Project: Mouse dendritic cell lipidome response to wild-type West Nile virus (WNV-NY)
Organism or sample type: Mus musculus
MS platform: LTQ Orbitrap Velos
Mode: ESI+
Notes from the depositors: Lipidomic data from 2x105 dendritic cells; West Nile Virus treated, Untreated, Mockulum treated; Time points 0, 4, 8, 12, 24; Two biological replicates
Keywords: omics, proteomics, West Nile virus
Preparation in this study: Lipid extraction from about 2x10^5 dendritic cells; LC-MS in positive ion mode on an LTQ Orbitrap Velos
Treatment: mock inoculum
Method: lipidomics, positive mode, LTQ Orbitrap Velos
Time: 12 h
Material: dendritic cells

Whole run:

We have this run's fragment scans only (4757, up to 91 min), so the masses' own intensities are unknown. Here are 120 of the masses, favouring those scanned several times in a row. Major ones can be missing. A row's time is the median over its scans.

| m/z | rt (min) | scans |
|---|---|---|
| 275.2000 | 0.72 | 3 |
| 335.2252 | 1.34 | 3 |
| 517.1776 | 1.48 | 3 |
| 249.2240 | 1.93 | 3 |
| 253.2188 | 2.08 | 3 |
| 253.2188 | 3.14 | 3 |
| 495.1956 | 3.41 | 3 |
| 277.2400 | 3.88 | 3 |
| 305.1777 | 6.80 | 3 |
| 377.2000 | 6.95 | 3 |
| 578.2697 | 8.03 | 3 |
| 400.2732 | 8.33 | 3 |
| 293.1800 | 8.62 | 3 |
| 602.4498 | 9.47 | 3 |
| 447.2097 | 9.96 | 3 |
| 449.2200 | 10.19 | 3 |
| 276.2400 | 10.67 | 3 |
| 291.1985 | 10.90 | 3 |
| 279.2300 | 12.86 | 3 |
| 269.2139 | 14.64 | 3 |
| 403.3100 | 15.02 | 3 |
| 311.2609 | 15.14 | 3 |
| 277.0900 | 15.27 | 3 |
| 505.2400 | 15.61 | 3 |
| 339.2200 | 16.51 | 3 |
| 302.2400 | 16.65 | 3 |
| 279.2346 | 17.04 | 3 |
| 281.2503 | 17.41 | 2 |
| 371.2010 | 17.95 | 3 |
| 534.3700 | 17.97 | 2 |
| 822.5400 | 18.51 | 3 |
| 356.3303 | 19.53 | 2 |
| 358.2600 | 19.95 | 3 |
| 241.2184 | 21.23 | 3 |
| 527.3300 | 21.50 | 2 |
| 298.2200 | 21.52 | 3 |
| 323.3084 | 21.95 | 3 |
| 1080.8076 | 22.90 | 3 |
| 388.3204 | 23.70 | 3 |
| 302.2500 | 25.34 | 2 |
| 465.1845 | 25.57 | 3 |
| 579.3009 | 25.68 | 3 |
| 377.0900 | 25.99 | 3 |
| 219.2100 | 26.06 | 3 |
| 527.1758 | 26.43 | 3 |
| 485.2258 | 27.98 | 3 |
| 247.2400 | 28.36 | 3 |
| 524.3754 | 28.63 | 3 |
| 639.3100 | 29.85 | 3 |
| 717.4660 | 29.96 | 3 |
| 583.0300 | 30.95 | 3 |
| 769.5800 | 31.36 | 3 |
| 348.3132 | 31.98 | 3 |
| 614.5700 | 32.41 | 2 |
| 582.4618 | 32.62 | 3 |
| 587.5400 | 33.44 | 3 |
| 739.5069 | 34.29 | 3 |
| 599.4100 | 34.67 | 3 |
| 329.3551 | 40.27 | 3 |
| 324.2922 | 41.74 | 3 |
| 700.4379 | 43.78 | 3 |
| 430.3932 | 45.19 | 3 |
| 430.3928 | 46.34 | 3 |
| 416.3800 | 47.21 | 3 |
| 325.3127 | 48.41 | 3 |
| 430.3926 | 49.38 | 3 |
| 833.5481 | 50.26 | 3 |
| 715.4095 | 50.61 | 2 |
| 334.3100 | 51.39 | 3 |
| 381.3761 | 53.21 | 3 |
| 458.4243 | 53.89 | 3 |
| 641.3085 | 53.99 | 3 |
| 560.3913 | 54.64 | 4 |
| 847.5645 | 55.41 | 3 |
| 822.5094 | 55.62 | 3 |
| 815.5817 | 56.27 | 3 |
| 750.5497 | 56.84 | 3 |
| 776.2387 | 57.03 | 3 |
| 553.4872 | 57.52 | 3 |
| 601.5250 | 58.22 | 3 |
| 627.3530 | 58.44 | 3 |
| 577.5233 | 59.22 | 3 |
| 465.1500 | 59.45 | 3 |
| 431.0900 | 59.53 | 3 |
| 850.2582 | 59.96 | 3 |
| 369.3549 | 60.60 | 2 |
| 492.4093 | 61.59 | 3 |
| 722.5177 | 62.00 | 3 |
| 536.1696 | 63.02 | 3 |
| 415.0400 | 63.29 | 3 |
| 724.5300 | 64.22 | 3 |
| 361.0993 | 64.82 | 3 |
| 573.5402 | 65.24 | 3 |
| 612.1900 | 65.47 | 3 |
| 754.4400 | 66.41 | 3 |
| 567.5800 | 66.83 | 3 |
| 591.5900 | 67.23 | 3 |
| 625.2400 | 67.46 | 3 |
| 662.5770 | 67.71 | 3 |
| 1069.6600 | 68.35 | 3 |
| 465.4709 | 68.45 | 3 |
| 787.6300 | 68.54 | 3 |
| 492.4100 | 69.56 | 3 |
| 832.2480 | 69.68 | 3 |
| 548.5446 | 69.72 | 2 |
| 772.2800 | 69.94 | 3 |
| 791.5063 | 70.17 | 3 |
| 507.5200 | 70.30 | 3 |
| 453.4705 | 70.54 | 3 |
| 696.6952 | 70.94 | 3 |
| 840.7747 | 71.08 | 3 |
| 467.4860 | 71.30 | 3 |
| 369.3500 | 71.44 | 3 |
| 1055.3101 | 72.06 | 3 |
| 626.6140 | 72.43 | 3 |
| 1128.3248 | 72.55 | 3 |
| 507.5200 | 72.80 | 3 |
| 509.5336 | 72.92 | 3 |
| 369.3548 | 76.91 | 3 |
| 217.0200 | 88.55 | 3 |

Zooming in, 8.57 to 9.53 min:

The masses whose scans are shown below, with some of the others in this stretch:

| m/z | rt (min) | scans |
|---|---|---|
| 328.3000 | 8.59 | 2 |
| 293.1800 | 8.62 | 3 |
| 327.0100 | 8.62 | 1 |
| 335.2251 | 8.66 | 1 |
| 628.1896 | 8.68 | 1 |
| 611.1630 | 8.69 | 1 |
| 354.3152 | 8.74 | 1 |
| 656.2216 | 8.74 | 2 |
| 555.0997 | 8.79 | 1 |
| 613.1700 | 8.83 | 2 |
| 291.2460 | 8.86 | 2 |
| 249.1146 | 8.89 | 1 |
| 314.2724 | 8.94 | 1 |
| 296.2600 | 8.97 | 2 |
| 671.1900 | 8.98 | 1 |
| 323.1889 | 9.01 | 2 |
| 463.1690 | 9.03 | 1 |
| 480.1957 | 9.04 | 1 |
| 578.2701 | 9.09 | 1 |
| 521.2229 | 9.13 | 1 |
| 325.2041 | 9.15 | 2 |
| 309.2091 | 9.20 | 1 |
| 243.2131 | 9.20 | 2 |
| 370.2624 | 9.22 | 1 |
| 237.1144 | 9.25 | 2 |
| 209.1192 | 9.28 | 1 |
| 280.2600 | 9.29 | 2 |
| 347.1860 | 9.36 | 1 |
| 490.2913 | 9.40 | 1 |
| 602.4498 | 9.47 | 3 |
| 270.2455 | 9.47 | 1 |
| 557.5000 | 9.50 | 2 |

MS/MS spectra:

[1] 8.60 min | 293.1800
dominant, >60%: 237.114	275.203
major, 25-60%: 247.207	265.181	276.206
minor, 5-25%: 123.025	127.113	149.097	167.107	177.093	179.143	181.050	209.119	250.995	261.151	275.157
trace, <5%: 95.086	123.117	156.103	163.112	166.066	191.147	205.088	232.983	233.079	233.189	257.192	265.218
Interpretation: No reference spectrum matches. No confident formula. By mass alone: 127.113 C8H15O+.

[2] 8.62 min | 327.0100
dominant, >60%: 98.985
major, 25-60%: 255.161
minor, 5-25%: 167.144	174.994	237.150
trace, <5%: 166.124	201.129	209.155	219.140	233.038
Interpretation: Ion formula probably C9H19Cl3O4P+. This scan alone may not settle the call. (p = 0.86).
Structure candidates for C9H18Cl3O4P [M+H]+, most likely first: Tris(1-chloro-2-propyl)phosphate, CC(CCl)OP(=O)(OC(C)CCl)OC(C)CCl: 0.28; Tris(2-chloropropyl) phosphate, CC(Cl)COP(=O)(OCC(C)Cl)OCC(C)Cl: 0.03; other: 0.69

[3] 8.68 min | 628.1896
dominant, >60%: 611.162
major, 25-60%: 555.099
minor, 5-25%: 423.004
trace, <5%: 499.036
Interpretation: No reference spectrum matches. Tentative formulas, best first: C25H35NNaO16+, score 0.40; C22H34N3O18+, score 0.39; C20H39NO19P+, score 0.10. Losses from the precursor: NH3 to 611.162.

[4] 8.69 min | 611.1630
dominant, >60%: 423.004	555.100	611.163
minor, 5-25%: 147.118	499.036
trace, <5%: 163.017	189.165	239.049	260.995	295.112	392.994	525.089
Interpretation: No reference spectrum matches. Tentative formulas, best first: C25H32NaO16+, score 0.80. The first would be C25H32O16 as [M+Na]+. Under C25H32NaO16+: assigned product ions: 555.100 C21H24NaO16+, 499.036 C17H16NaO16+, 423.004 C11H12NaO16+, 392.994 C10H10NaO15+, 147.118 C11H15+. Losses from the precursor: C4H8 to 555.100.

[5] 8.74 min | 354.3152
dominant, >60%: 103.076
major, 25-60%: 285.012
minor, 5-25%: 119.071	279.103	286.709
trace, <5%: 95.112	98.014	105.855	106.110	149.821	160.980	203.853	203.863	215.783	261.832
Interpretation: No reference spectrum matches. No confident formula. By mass alone: 119.071 C5H11O3+, 103.076 C5H11O2+.

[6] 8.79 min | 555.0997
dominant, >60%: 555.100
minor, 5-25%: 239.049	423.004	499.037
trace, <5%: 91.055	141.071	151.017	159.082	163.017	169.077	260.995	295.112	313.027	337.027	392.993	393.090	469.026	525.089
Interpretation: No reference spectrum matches. No confident formula. Losses from the precursor: CH2O to 525.089, C4H8 to 499.037. By mass alone: 141.071 C11H9+, 91.055 C7H7+.

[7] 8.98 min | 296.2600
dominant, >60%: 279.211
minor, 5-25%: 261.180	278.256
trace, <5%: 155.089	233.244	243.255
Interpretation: Ion formula probably C18H34NO2+. Much of the strong signal is not assigned to this ion.

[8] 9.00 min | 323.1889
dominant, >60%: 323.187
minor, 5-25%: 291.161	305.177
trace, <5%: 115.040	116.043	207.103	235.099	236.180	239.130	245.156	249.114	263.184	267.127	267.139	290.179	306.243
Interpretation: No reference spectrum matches. Tentative formulas, best first: C18H27O5+, score 0.89. The first would be C18H26O5 as [M+H]+. Under C18H27O5+: assigned ions: 305.177 C18H25O4+, 291.161 C17H23O4+, 249.114 C14H17O4+, 245.156 C16H21O2+, 239.130 C13H19O4+, 235.099 C13H15O4+, 207.103 C12H15O3+, 115.040 C5H7O3+. Losses from the precursor: H2O to 305.177, CH4O to 291.161.

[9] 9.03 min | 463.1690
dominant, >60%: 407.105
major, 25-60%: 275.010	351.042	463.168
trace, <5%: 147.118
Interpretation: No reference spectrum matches. Tentative formulas, best first: C20H33O8P2+, score 0.31. Losses from the precursor: C4H8 to 407.105.

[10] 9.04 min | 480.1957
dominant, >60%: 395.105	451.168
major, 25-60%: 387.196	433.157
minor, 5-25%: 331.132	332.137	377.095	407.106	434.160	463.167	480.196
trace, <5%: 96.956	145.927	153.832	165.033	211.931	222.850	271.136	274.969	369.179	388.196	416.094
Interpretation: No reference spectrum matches. No confident formula.

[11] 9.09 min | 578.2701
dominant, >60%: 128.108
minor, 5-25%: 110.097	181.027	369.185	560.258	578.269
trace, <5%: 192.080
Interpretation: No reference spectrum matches. Tentative formulas, best first: C26H46NO9P2+, score 0.58. The first would be C26H45NO9P2 as [M+H]+. Under C26H46NO9P2+: fragment formulas: 560.258 C26H44NO8P2+, 369.185 C19H30O5P+, 181.027 C5H10O5P+, 128.108 C7H14NO+, 110.097 C7H12N+.

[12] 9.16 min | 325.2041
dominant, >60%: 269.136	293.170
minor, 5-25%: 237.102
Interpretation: Ion formula probably C18H29O5+. This scan alone may not settle the call. Much of the strong signal is not assigned to this ion.

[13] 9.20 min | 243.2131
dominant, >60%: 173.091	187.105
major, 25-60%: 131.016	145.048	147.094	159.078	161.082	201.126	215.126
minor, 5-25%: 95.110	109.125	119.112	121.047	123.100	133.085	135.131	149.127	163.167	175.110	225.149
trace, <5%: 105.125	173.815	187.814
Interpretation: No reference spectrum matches. No confident formula.

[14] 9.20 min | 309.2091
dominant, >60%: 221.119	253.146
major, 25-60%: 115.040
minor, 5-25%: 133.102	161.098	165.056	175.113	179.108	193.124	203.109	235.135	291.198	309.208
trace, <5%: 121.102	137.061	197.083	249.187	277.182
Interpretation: The ion is C18H29O4+. (p = 0.99).
Assigned peaks: 115.040 C5H7O3+; 133.102 C10H13+; 161.098 C11H13O+; 165.056 C9H9O3+; 175.113 C12H15O+; 179.108 C11H15O2+; 193.124 C12H17O2+; 197.083 C10H13O4+; 221.119 C13H17O3+; 235.135 C14H19O3+; 249.187 C16H25O2+; 253.146 C14H21O4+; 277.182 C17H25O3+; 291.198 C18H27O3+; 309.208 C18H29O4+ precursor

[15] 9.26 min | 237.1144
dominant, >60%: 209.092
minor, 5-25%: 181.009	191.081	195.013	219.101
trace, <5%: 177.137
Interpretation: The ion is C13H17O4+. This scan alone may not settle the call. Much of the strong signal is not assigned to this ion.

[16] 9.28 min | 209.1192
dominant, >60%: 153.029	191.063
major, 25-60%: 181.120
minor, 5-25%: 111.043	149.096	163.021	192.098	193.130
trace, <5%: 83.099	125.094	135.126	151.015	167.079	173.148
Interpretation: The ion is C12H17O3+. This scan alone may not settle the call. Much of the strong signal is not assigned to this ion.

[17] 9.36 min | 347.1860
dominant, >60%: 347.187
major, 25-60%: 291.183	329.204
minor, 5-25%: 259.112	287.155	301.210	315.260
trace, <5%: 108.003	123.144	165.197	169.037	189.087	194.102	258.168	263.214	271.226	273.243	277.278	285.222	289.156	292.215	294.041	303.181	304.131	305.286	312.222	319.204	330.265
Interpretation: Ion formula probably C18H28NaO5+. This ion alone may not settle the call.

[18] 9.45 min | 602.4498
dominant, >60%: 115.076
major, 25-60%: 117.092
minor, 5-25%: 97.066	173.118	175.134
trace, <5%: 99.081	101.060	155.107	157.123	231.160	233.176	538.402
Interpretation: C29H64NO11+; most likely C29H60O11 as [M+NH4]+. No structure assigned. (p = 0.71).
Assigned peaks: 97.066 C6H9O+; 99.081 C6H11O+; 115.076 C6H11O2+; 117.092 C6H13O2+; 155.107 C9H15O2+; 173.118 C9H17O3+; 175.134 C9H19O3+
Structure candidates for C29H60O11 [M+NH4]+, most likely first: CC(O)COC(C)COC(C)COC(C)COC(C)COC(C)COC(C)COC(C)COC(C)COCCO (in silico): 0.06; CC(CO)OCC(C)OCC(C)OCC(C)OCC(C)OCC(C)OCC(C)OCC(C)OCC(C)OCCO (in silico): 0.05; CCOCC(O)COC(C)COC(C)COC(C)COC(C)COC(C)COC(C)COC(C)COC(C)CO: 0.04; CC(O)COC(C)COC(C)COC(C)COC(C)COC(C)COC(C)COC(C)COC(C)COC(C)O (in silico): 0.03; other: 0.82

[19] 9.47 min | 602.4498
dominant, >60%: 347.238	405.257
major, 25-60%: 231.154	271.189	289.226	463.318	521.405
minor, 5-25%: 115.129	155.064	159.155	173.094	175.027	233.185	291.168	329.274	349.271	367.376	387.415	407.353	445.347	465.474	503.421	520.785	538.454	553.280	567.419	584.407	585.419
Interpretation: Ion formula probably C29H64NO11+. This scan alone may not settle the call.

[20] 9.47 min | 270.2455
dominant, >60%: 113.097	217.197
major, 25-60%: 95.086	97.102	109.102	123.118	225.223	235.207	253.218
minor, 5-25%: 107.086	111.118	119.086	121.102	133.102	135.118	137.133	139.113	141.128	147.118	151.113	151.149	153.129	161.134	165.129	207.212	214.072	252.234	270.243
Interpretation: The ion is C16H32NO2+. (p = 0.99).
Assigned peaks: 95.086 C7H11+; 97.102 C7H13+; 107.086 C8H11+; 109.102 C8H13+; 111.118 C8H15+; 113.097 C7H13O+; 119.086 C9H11+; 121.102 C9H13+; 123.118 C9H15+; 133.102 C10H13+; 135.118 C10H15+; 137.133 C10H17+; 139.113 C9H15O+; 141.128 C9H17O+; 147.118 C11H15+; 151.149 C11H19+; 153.129 C10H17O+; 207.212 C15H27+; 217.197 C16H25+; 225.223 C15H29O+; 235.207 C16H27O+; 252.234 C16H30NO+; 253.218 C16H29O2+; 270.243 C16H32NO2+ precursor

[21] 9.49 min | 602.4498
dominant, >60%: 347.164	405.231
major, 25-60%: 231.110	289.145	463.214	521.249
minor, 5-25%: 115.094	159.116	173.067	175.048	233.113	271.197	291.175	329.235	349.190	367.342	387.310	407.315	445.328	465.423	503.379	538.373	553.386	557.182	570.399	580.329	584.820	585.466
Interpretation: Ion formula probably C29H64NO11+. This scan alone may not settle the call.

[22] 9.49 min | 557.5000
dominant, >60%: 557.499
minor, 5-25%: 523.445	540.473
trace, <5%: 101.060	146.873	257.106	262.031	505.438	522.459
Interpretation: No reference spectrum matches. No confident formula. Losses from the precursor: NH3 to 540.473. By mass alone: 101.060 C5H9O2+.

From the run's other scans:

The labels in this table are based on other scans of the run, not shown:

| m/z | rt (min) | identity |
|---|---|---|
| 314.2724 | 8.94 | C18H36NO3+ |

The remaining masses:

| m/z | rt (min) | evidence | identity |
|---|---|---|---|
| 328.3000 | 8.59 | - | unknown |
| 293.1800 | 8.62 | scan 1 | unknown |
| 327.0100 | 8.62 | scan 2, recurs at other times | tentatively C9H19Cl3O4P+ (perhaps background, or a peak's tail) |
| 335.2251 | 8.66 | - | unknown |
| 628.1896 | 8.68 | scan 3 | unknown |
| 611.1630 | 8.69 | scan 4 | unknown |
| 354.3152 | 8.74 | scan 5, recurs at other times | unknown (perhaps background, or a peak's tail) |
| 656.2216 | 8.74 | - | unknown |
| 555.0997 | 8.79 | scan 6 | unknown |
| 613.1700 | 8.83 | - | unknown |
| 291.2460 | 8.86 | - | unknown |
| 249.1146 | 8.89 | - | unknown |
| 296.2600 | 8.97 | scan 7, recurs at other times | tentatively C18H34NO2+ (the spectrum may be mixed) (perhaps background, or a peak's tail) |
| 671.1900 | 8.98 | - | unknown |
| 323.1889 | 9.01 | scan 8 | unknown |
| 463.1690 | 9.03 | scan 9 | unknown |
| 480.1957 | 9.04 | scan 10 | unknown |
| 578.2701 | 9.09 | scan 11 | unknown |
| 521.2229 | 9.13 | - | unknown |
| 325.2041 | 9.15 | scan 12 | tentatively C18H29O5+ (the spectrum may be mixed) |
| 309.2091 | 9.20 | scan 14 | C18H29O4+ |
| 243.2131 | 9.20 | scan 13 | unknown |
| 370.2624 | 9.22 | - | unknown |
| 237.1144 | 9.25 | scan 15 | probably C13H17O4+ (the spectrum may be mixed) |
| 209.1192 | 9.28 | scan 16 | probably C12H17O3+ (the spectrum may be mixed) |
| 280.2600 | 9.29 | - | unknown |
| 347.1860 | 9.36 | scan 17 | tentatively C18H28NaO5+ |
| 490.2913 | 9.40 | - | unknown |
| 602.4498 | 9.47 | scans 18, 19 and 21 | probably C29H60O11 [M+NH4]+ |
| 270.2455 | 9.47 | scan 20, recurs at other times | C16H32NO2+ (perhaps background, or a peak's tail) |
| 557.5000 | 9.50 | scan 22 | unknown |